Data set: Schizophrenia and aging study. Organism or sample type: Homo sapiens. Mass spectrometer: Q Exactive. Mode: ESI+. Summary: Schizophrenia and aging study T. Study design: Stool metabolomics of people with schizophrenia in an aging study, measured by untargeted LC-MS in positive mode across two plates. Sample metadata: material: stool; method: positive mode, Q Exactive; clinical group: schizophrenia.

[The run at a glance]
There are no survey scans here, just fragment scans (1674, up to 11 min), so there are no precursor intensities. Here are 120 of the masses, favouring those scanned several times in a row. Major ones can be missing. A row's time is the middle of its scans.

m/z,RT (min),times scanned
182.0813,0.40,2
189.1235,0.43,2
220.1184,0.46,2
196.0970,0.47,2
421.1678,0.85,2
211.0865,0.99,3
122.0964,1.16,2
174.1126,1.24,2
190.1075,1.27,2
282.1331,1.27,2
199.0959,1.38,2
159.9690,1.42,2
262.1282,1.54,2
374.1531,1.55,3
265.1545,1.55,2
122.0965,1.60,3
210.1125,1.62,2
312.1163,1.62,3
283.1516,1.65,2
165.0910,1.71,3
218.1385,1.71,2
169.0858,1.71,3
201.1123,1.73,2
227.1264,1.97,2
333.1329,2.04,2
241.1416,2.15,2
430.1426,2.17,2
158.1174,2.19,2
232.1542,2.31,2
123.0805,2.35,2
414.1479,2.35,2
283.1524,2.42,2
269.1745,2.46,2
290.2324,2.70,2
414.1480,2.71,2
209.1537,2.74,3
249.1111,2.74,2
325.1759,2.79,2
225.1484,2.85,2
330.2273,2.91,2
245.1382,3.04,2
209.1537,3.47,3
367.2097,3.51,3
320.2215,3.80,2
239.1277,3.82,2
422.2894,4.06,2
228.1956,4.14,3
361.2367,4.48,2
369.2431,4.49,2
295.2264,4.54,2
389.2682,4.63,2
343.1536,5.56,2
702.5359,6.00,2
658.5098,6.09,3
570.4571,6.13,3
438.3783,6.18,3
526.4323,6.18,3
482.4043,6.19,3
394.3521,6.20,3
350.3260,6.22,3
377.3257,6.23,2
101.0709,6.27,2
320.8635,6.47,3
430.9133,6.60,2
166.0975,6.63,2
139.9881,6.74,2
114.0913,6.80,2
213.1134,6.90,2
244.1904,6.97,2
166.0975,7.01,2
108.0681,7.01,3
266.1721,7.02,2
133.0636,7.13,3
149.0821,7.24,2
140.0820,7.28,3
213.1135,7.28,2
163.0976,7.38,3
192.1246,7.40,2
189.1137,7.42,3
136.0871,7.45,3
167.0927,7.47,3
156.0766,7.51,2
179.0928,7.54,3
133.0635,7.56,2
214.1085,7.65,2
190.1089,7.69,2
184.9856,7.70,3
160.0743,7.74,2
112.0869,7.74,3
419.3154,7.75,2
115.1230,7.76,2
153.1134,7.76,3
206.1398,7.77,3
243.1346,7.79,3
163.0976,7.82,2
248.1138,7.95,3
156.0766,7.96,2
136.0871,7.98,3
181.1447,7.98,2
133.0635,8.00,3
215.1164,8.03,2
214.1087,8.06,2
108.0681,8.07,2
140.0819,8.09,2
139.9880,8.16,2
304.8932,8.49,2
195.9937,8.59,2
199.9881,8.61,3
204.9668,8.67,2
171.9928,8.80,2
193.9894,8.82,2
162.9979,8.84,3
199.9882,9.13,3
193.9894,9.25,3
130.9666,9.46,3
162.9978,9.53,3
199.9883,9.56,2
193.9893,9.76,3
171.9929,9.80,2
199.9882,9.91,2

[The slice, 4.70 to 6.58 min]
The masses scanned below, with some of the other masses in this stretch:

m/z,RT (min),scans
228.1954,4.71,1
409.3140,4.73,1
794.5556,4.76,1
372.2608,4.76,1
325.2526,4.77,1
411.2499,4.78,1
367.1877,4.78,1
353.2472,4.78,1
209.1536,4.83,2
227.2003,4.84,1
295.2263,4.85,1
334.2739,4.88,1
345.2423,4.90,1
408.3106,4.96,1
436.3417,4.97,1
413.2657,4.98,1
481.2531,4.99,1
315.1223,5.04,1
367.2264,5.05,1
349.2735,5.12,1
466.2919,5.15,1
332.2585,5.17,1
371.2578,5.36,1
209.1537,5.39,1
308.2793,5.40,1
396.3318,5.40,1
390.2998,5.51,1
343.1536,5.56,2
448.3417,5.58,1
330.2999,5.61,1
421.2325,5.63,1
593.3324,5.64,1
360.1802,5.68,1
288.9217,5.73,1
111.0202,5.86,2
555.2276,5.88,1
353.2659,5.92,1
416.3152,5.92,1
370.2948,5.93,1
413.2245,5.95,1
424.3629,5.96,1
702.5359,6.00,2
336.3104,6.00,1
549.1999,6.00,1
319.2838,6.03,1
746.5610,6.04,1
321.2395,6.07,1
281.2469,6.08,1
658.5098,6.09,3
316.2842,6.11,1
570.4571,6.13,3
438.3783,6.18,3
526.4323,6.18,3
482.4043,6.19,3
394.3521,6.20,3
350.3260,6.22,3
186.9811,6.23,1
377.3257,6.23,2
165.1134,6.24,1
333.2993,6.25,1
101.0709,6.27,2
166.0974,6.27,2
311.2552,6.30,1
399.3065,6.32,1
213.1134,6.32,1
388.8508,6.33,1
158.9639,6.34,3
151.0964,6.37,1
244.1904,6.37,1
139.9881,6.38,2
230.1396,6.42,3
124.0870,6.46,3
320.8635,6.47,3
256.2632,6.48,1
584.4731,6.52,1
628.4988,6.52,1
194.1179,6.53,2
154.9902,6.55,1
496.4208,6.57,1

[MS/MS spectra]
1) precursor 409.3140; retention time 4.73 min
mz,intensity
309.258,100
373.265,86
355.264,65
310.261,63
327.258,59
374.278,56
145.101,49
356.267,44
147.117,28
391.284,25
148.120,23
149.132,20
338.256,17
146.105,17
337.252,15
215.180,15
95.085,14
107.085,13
Composition C24H42NO4+; not identified further. What was isolated is the M+1 isotope of that ion.

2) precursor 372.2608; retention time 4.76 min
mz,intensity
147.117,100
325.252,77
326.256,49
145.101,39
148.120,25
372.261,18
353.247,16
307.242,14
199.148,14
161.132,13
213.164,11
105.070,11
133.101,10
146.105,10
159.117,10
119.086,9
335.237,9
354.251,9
Best ion formula, uncertain: C24H35O3+. What was isolated is the M+1 isotope of that ion. Confidence 0.82.

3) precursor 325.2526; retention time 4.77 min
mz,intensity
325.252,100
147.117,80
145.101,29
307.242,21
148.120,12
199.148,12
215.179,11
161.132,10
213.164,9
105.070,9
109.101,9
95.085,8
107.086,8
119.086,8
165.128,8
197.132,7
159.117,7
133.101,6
Composition C23H33O+; not identified further. Confidence 0.99.
Peak assignments:
- m/z 95.085 C7H11+
- m/z 105.070 C8H9+
- m/z 107.086 C8H11+
- m/z 109.101 C8H13+
- m/z 119.086 C9H11+
- m/z 133.101 C10H13+
- m/z 145.101 C11H13+
- m/z 147.117 C11H15+
- m/z 159.117 C12H15+
- m/z 161.132 C12H17+
- m/z 165.128 C11H17O+
- m/z 197.132 C15H17+
- m/z 199.148 C15H19+
- m/z 213.164 C16H21+
- m/z 215.179 C16H23+
- m/z 307.242 C23H31+ (loss of H2O)
- m/z 325.252 C23H33O+ (precursor)

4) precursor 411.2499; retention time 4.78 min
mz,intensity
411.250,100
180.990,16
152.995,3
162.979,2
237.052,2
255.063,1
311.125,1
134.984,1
C24H36NaO4+; most likely C24H36O4 as [M+Na]+. No structure assigned. Another ion of the same compound would help confirm this. Confidence 0.91.
Peak assignments:
- m/z 255.063 C13H12NaO4+
- m/z 311.125 C17H20NaO4+
- m/z 411.250 C24H36NaO4+ (precursor)

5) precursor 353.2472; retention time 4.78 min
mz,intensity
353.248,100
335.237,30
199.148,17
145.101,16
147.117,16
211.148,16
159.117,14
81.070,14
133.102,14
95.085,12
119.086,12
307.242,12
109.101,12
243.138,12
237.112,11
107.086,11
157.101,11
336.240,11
Composition C24H33O2+; not identified further. May be an in-source fragment. Confidence 1.00.
Peak assignments:
- m/z 81.070 C6H9+
- m/z 95.085 C7H11+
- m/z 107.086 C8H11+
- m/z 109.101 C8H13+
- m/z 119.086 C9H11+
- m/z 133.102 C10H13+
- m/z 145.101 C11H13+
- m/z 147.117 C11H15+
- m/z 157.101 C12H13+
- m/z 159.117 C12H15+
- m/z 199.148 C15H19+
- m/z 211.148 C16H19+
- m/z 243.138 C16H19O2+
- m/z 307.242 C23H31+ (loss of CH2O2)
- m/z 335.237 C24H31O+ (loss of H2O)
- m/z 353.248 C24H33O2+ (precursor)

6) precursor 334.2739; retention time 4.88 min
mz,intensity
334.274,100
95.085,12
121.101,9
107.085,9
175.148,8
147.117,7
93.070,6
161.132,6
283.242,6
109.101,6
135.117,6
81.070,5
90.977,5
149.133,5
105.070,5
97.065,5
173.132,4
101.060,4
C21H36NO2+; most likely C21H35NO2 as [M+H]+. No structure assigned. Confidence 0.72.
Candidates for C21H35NO2 [M+H]+, with the chance of each:
- CC(=NO)C1CCC2C3CCC4CC(O)CCC4(C)C3CCC12C, p=0.21
- CC(O)C1CCC2C3CCC4CC(N=O)CCC4(C)C3CCC12C, p=0.16
- CC1(O)CCC2(C)C(CCC3C4CCC(C=NO)C4(C)CCC32)C1, p=0.07
- not listed, p=0.56
Peak assignments:
- m/z 81.070 C6H9+
- m/z 93.070 C7H9+
- m/z 95.085 C7H11+
- m/z 97.065 C6H9O+
- m/z 101.060 C5H9O2+
- m/z 105.070 C8H9+
- m/z 107.085 C8H11+
- m/z 109.101 C8H13+
- m/z 121.101 C9H13+
- m/z 135.117 C10H15+
- m/z 147.117 C11H15+
- m/z 149.133 C11H17+
- m/z 161.132 C12H17+
- m/z 173.132 C13H17+
- m/z 175.148 C13H19+
- m/z 334.274 C21H36NO2+ (precursor)

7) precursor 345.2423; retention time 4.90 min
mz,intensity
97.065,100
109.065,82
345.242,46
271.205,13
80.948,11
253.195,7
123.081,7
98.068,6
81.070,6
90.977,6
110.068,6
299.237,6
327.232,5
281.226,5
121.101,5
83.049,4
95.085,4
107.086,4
Tentatively 3-oxo-23,24-bisnor-4-cholenoate, CC(C(=O)O)C1CCC2C3CCC4=CC(=O)CCC4(C)C3CCC12C (C22H32O3, [M+H]+). Confidence 0.55.
Candidates for C22H32O3 [M+H]+, with the chance of each:
- 3-oxo-23,24-bisnor-4-cholenoate, CC(C(=O)O)C1CCC2C3CCC4=CC(=O)CCC4(C)C3CCC12C, p=0.55
- CC(O)(C=O)C1CCC2C3CCC4=CC(=O)CCC4(C)C3CCC21C, p=0.06
- Testosterone propionate, CCC(=O)OC1CCC2C3CC=C4CC(=O)CCC4(C)C3CCC12C, p=0.04
- not listed, p=0.35
Peak assignments:
- m/z 81.070 C6H9+
- m/z 83.049 C5H7O+
- m/z 95.085 C7H11+
- m/z 97.065 C6H9O+
- m/z 107.086 C8H11+
- m/z 109.065 C7H9O+
- m/z 121.101 C9H13+
- m/z 123.081 C8H11O+
- m/z 253.195 C19H25+ (loss of C3H8O3)
- m/z 271.205 C19H27O+ (loss of C3H6O2)
- m/z 281.226 C21H29+ (loss of CH2O2 + H2O)
- m/z 299.237 C21H31O+ (loss of CH2O2)
- m/z 327.232 C22H31O2+ (loss of H2O)
- m/z 345.242 C22H33O3+ (precursor)

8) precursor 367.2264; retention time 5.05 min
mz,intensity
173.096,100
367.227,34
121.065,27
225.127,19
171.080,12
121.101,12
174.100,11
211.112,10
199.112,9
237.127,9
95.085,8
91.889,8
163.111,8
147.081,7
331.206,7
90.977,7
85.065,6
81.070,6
Composition C24H31O3+; not identified further. Confidence 1.00.
Peak assignments:
- m/z 81.070 C6H9+
- m/z 85.065 C5H9O+
- m/z 95.085 C7H11+
- m/z 121.065 C8H9O+
- m/z 121.101 C9H13+
- m/z 147.081 C10H11O+
- m/z 163.111 C11H15O+
- m/z 171.080 C12H11O+
- m/z 173.096 C12H13O+
- m/z 199.112 C14H15O+
- m/z 211.112 C15H15O+
- m/z 225.127 C16H17O+
- m/z 237.127 C17H17O+
- m/z 331.206 C24H27O+ (loss of 2 H2O)
- m/z 367.227 C24H31O3+ (precursor)

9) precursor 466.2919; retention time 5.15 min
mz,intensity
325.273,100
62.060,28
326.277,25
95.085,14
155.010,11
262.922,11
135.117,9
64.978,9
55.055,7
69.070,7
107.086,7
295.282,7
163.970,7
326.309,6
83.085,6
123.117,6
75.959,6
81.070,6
Level 3: LPE 17:1 | C22H44NO7P | [M+H]+.
Peak assignments:
- m/z 55.055 C4H7+
- m/z 62.060 C2H8NO+
- m/z 69.070 C5H9+
- m/z 81.070 C6H9+
- m/z 83.085 C6H11+
- m/z 95.085 C7H11+
- m/z 107.086 C8H11+
- m/z 123.117 C9H15+
- m/z 135.117 C10H15+
- m/z 155.010 C3H8O5P+
- m/z 325.273 C20H37O3+

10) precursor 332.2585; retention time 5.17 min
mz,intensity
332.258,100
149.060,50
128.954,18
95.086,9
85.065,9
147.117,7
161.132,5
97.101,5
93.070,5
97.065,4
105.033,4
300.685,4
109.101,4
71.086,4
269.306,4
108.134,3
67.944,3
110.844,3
Best ion formula, uncertain: C21H34NO2+. Confidence 0.76.
Peak assignments:
- m/z 71.086 C5H11+
- m/z 85.065 C5H9O+
- m/z 93.070 C7H9+
- m/z 95.086 C7H11+
- m/z 97.065 C6H9O+
- m/z 97.101 C7H13+
- m/z 105.033 C7H5O+
- m/z 109.101 C8H13+
- m/z 147.117 C11H15+
- m/z 149.060 C9H9O2+
- m/z 161.132 C12H17+
- m/z 332.258 C21H34NO2+ (precursor)

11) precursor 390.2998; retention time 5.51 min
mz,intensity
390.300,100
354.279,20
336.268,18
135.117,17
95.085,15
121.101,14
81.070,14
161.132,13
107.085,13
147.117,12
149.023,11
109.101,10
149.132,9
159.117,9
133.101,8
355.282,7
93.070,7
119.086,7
Composition C24H40NO3+; not identified further. Confidence 0.99. Class: Steroids and steroid derivatives.
Peak assignments:
- m/z 81.070 C6H9+
- m/z 93.070 C7H9+
- m/z 95.085 C7H11+
- m/z 107.085 C8H11+
- m/z 109.101 C8H13+
- m/z 119.086 C9H11+
- m/z 121.101 C9H13+
- m/z 133.101 C10H13+
- m/z 135.117 C10H15+
- m/z 147.117 C11H15+
- m/z 149.023 C8H5O3+
- m/z 149.132 C11H17+
- m/z 159.117 C12H15+
- m/z 161.132 C12H17+
- m/z 336.268 C24H34N+ (loss of 3 H2O)
- m/z 354.279 C24H36NO+ (loss of 2 H2O)
- m/z 390.300 C24H40NO3+ (precursor)

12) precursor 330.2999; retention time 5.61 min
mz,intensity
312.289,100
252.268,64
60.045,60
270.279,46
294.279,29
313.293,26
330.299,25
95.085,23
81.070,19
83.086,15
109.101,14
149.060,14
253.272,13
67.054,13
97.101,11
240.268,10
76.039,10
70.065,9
C19H40NO3+; most likely C19H39NO3 as [M+H]+. No structure assigned. Confidence 0.97. Class: Sphingolipids.
Peak assignments:
- m/z 60.045 C2H6NO+
- m/z 67.054 C5H7+
- m/z 70.065 C4H8N+
- m/z 76.039 C2H6NO2+
- m/z 81.070 C6H9+
- m/z 83.086 C6H11+
- m/z 95.085 C7H11+
- m/z 97.101 C7H13+
- m/z 109.101 C8H13+
- m/z 240.268 C16H34N+ (loss of C3H6O3)
- m/z 252.268 C17H34N+ (loss of C2H6O3)
- m/z 270.279 C17H36NO+ (loss of C2H4O2)
- m/z 294.279 C19H36NO+ (loss of 2 H2O)
- m/z 312.289 C19H38NO2+ (loss of H2O)
- m/z 330.299 C19H40NO3+ (precursor)

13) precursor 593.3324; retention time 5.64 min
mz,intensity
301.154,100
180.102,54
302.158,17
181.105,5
Composition C33H45N4O6+; not identified further. Confidence 1.00.
Peak assignments:
- m/z 180.102 C10H14NO2+
- m/z 301.154 C17H21N2O3+

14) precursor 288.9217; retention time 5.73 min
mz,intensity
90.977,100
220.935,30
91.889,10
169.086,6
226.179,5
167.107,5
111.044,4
Reads as inorganic or metal-containing ion. Confidence 0.80.

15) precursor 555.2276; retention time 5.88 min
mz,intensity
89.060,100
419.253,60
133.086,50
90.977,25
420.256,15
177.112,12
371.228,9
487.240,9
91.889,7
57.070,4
Small ions: 133.086 C6H13O3+, 89.060 C4H9O2+. Often a marker: 133.086 (polyethylene glycol unit), 89.060 (polyethylene glycol unit); isomers are possible.

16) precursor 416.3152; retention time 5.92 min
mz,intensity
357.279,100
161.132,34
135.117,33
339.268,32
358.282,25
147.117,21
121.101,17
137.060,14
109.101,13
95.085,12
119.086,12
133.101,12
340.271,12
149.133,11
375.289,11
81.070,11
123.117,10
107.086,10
Composition C26H42NO3+; not identified further. Confidence 0.96.
Peak assignments:
- m/z 81.070 C6H9+
- m/z 95.085 C7H11+
- m/z 107.086 C8H11+
- m/z 109.101 C8H13+
- m/z 119.086 C9H11+
- m/z 121.101 C9H13+
- m/z 123.117 C9H15+
- m/z 133.101 C10H13+
- m/z 135.117 C10H15+
- m/z 137.060 C8H9O2+
- m/z 147.117 C11H15+
- m/z 149.133 C11H17+
- m/z 161.132 C12H17+
- m/z 339.268 C24H35O+ (loss of C2H7NO2)
- m/z 357.279 C24H37O2+ (loss of C2H5NO)
- m/z 375.289 C24H39O3+ (loss of C2H3N)

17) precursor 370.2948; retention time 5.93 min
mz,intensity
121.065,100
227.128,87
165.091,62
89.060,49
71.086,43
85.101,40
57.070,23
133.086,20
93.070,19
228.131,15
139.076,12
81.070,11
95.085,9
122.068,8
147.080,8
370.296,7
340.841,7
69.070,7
C21H40NO4+; most likely C21H36O4 as [M+NH4]+. No structure assigned. Confidence 0.96.
Candidates for C21H36O4 [M+NH4]+, with the chance of each:
- CCCCCCC(C)(C)c1ccc(OCCOCCOCCO)cc1, p=0.29
- not listed, p=0.71
Peak assignments:
- m/z 57.070 C4H9+
- m/z 69.070 C5H9+
- m/z 71.086 C5H11+
- m/z 81.070 C6H9+
- m/z 85.101 C6H13+
- m/z 93.070 C7H9+
- m/z 95.085 C7H11+
- m/z 121.065 C8H9O+
- m/z 139.076 C8H11O2+
- m/z 147.080 C10H11O+
- m/z 165.091 C10H13O2+
- m/z 227.128 C12H19O4+
- m/z 370.296 C21H40NO4+ (precursor)

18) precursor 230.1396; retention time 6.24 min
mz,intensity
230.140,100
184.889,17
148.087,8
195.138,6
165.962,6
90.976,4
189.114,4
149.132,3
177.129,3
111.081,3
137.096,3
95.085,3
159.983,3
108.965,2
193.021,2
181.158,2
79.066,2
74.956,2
Best ion formula, uncertain: C12H16N5+. The call may need more than this one scan.

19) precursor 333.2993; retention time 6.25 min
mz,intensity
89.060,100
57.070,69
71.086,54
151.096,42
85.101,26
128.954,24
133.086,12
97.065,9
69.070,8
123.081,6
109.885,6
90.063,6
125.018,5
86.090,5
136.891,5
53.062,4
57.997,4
Tentatively 2-[2-(2-tridecoxyethoxy)ethoxy]ethanol, CCCCCCCCCCCCCOCCOCCOCCO or a related isomer (C19H40O4, [M+H]+). Confidence 0.63.
Peak assignments:
- m/z 57.070 C4H9+
- m/z 69.070 C5H9+
- m/z 71.086 C5H11+
- m/z 85.101 C6H13+
- m/z 97.065 C6H9O+
- m/z 123.081 C8H11O+
- m/z 151.096 C6H15O4+

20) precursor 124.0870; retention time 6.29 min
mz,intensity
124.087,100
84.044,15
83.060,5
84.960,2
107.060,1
Best ion formula, uncertain: C6H10N3+.

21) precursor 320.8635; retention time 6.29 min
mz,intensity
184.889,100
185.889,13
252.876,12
Reads as inorganic or metal-containing ion. Confidence 0.80.

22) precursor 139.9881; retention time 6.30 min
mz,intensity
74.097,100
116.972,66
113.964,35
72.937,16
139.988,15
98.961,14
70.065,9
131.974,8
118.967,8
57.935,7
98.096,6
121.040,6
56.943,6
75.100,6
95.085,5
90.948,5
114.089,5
Reads as inorganic or metal-containing ion. This scan alone may not settle the call. Confidence 0.78.

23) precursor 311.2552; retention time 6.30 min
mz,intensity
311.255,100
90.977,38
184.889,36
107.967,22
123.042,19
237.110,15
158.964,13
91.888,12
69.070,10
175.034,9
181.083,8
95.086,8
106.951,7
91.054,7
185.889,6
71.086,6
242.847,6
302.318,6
Composition C17H36NaO3+; not identified further. Another ion of the same compound would help confirm this.

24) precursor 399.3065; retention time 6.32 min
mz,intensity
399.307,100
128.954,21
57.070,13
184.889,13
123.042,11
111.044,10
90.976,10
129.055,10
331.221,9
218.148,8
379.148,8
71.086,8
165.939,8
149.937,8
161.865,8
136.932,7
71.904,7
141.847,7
Best ion formula, uncertain: C21H44NaO5+. Another ion of the same compound would help confirm this.

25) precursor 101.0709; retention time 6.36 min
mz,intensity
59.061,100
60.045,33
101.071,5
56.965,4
Best ion formula, uncertain: C4H9N2O+. Confidence 0.88.
Peak assignments:
- m/z 59.061 C2H7N2+ (loss of C2H2O)
- m/z 60.045 C2H6NO+ (loss of C2H3N)
- m/z 101.071 C4H9N2O+ (precursor)

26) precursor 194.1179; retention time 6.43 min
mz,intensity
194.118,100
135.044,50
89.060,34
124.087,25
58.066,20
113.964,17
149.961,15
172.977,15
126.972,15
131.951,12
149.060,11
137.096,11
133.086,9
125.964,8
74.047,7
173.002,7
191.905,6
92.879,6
Best ion formula, uncertain: C11H16NO2+. This scan alone may not settle the call.

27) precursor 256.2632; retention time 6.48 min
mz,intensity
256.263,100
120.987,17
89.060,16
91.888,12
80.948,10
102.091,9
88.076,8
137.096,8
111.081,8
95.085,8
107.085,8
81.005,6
Best ion formula, uncertain: C16H34NO+.

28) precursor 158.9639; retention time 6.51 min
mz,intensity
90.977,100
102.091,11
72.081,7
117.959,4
Reads as salt cluster ion. This scan alone may not settle the call. Confidence 0.78.

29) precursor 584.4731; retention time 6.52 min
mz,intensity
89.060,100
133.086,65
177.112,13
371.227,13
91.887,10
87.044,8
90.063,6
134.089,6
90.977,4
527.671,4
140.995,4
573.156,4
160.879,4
Tentatively CCCCCCCCCCCCCCOCCOCCOCCOCCOCCOCCOCCOCCO or a related isomer (C30H62O9, [M+NH4]+). Confidence 0.58.
Peak assignments:
- m/z 87.044 C4H7O2+
- m/z 89.060 C4H9O2+
- m/z 133.086 C6H13O3+
- m/z 177.112 C8H17O4+
- m/z 371.227 C16H35O9+

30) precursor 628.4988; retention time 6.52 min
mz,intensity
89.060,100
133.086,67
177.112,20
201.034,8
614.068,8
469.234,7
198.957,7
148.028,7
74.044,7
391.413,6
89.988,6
Tentatively CCCCCCCCCCCCCCOCCOCCOCCOCCOCCOCCOCCOCCOCCO or a related isomer (C32H66O10, [M+NH4]+). Confidence 0.63.
Peak assignments:
- m/z 89.060 C4H9O2+
- m/z 133.086 C6H13O3+
- m/z 177.112 C8H17O4+

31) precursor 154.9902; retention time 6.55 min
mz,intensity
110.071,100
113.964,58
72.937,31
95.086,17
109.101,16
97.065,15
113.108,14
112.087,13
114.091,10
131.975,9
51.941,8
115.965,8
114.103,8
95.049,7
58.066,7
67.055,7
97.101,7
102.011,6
Likely iron adduct ion: FeC4H7N2O+. This scan alone may not settle the call. Confidence 0.94.

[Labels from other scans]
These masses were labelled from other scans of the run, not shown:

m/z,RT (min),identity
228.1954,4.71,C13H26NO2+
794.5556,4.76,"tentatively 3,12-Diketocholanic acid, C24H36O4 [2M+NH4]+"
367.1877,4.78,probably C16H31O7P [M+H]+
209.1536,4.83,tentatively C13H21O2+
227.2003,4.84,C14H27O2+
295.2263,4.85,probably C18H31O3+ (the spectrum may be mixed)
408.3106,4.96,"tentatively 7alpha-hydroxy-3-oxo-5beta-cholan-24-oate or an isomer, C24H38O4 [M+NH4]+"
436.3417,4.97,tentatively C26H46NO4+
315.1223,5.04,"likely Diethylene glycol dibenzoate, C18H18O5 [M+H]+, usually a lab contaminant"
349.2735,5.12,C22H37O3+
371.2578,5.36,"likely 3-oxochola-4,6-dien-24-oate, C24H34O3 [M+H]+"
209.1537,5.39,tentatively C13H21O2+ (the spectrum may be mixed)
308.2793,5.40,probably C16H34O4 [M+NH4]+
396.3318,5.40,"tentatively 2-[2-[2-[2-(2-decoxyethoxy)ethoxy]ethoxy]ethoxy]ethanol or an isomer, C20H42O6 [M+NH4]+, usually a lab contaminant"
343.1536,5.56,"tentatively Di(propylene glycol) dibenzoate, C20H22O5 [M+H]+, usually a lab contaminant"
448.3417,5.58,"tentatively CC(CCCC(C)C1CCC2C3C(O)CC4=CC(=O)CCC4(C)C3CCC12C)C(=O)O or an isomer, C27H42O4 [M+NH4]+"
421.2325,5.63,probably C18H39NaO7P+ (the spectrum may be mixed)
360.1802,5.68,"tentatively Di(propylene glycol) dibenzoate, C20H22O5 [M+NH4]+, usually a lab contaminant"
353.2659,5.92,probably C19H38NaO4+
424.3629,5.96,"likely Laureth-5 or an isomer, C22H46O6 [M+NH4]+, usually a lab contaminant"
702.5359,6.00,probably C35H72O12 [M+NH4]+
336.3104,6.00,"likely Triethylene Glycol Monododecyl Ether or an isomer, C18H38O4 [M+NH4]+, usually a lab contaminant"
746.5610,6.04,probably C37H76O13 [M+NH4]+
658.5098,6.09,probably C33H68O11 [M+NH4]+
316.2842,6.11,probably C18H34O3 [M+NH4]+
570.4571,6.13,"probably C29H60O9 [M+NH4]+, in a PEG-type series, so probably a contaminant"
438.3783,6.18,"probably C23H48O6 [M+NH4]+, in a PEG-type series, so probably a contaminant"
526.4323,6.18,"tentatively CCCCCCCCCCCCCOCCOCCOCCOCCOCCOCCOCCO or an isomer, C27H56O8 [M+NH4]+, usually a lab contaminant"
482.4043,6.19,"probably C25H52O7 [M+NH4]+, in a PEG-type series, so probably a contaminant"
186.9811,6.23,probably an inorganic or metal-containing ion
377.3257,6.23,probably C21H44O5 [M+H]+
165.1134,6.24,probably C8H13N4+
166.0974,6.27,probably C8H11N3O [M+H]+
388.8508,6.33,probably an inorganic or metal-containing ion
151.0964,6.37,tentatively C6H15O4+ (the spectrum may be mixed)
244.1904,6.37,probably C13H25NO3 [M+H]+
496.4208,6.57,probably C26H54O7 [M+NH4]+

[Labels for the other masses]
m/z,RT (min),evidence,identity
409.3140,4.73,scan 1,perhaps an isotope peak of C24H42NO4+
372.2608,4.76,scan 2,perhaps an isotope peak of C24H35O3+
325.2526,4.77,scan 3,C23H33O+
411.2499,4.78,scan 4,probably C24H36O4 [M+Na]+
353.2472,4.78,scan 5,C24H33O2+
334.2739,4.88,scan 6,probably C21H35NO2 [M+H]+
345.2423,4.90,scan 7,"tentatively 3-oxo-23,24-bisnor-4-cholenoate, C22H32O3 [M+H]+"
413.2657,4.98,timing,probably [M+Na]+ of the molecule that gives 408.3106 (tentatively 7alpha-hydroxy-3-oxo-5beta-cholan-24-oate or an isomer)
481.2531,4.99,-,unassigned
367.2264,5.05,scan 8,C24H31O3+
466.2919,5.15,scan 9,"LPE 17:1, C22H44NO7P [M+H]+"
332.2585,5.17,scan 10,tentatively C21H34NO2+
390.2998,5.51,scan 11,C24H40NO3+
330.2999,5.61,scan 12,probably C19H39NO3 [M+H]+
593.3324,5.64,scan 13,C33H45N4O6+
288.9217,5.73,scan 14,probably an inorganic or metal-containing ion
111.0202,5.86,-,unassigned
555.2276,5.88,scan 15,unassigned
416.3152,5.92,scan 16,C26H42NO3+
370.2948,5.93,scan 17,probably C21H36O4 [M+NH4]+
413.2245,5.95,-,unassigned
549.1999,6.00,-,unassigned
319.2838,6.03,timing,"probably [M+H]+ of the molecule that gives 336.3104 (likely Triethylene Glycol Monododecyl Ether or an isomer), usually a lab contaminant"
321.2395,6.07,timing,probably [M+Na]+ of the molecule that gives 316.2842 (C18H34O3)
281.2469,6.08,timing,probably [M+H-H2O]+ of the molecule that gives 316.2842 (C18H34O3)
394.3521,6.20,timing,probably [M+NH4]+ of the molecule that gives 377.3257 (C21H44O5)
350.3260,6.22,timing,"probably [M+NH4]+ of the molecule that gives 333.2993 (tentatively 2-[2-(2-tridecoxyethoxy)ethoxy]ethanol or an isomer), usually a lab contaminant"
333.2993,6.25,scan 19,"tentatively 2-[2-(2-tridecoxyethoxy)ethoxy]ethanol or an isomer, C19H40O4 [M+H]+, usually a lab contaminant"
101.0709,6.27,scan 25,tentatively C4H9N2O+
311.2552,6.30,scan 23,probably C17H36NaO3+
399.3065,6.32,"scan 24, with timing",probably [M+Na]+ of the molecule that gives 377.3257 (C21H44O5)
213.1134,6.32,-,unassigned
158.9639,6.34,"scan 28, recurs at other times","probably a salt cluster ion (perhaps background, or a peak's tail)"
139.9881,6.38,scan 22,probably an inorganic or metal-containing ion
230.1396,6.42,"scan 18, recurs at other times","tentatively C12H16N5+ (perhaps background, or a peak's tail)"
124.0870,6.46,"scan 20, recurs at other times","tentatively C6H10N3+ (perhaps background, or a peak's tail)"
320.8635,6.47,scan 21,probably an inorganic or metal-containing ion
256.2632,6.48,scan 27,tentatively C16H34NO+
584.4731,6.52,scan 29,"tentatively CCCCCCCCCCCCCCOCCOCCOCCOCCOCCOCCOCCOCCO or an isomer, C30H62O9 [M+NH4]+, usually a lab contaminant"
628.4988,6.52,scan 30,"tentatively CCCCCCCCCCCCCCOCCOCCOCCOCCOCCOCCOCCOCCOCCO or an isomer, C32H66O10 [M+NH4]+, usually a lab contaminant"
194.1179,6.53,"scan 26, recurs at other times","tentatively C11H16NO2+ (perhaps background, or a peak's tail)"
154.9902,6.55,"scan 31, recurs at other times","probably an iron adduct ion (perhaps background, or a peak's tail)"

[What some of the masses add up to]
- At 4.96 min, 2 masses probably come from one molecule, tentatively 7alpha-hydroxy-3-oxo-5beta-cholan-24-oate or an isomer (C24H38O4): 408.3106 [M+NH4]+ and 413.2657 [M+Na]+.
- At 6.00 min, 2 masses probably come from one molecule, likely Triethylene Glycol Monododecyl Ether or an isomer (C18H38O4), usually a lab contaminant: 336.3104 [M+NH4]+ and 319.2838 [M+H]+.
- At 6.11 min, 3 masses probably come from one molecule, C18H34O3: 316.2842 [M+NH4]+, 321.2395 [M+Na]+ and 281.2469 [M+H-H2O]+.
- At 6.23 min, 3 masses probably come from one molecule, C21H44O5: 377.3257 [M+H]+, 399.3065 [M+Na]+ and 394.3521 [M+NH4]+.
- At 6.25 min, 2 masses probably come from one molecule, tentatively 2-[2-(2-tridecoxyethoxy)ethoxy]ethanol or an isomer (C19H40O4), usually a lab contaminant: 333.2993 [M+H]+ and 350.3260 [M+NH4]+.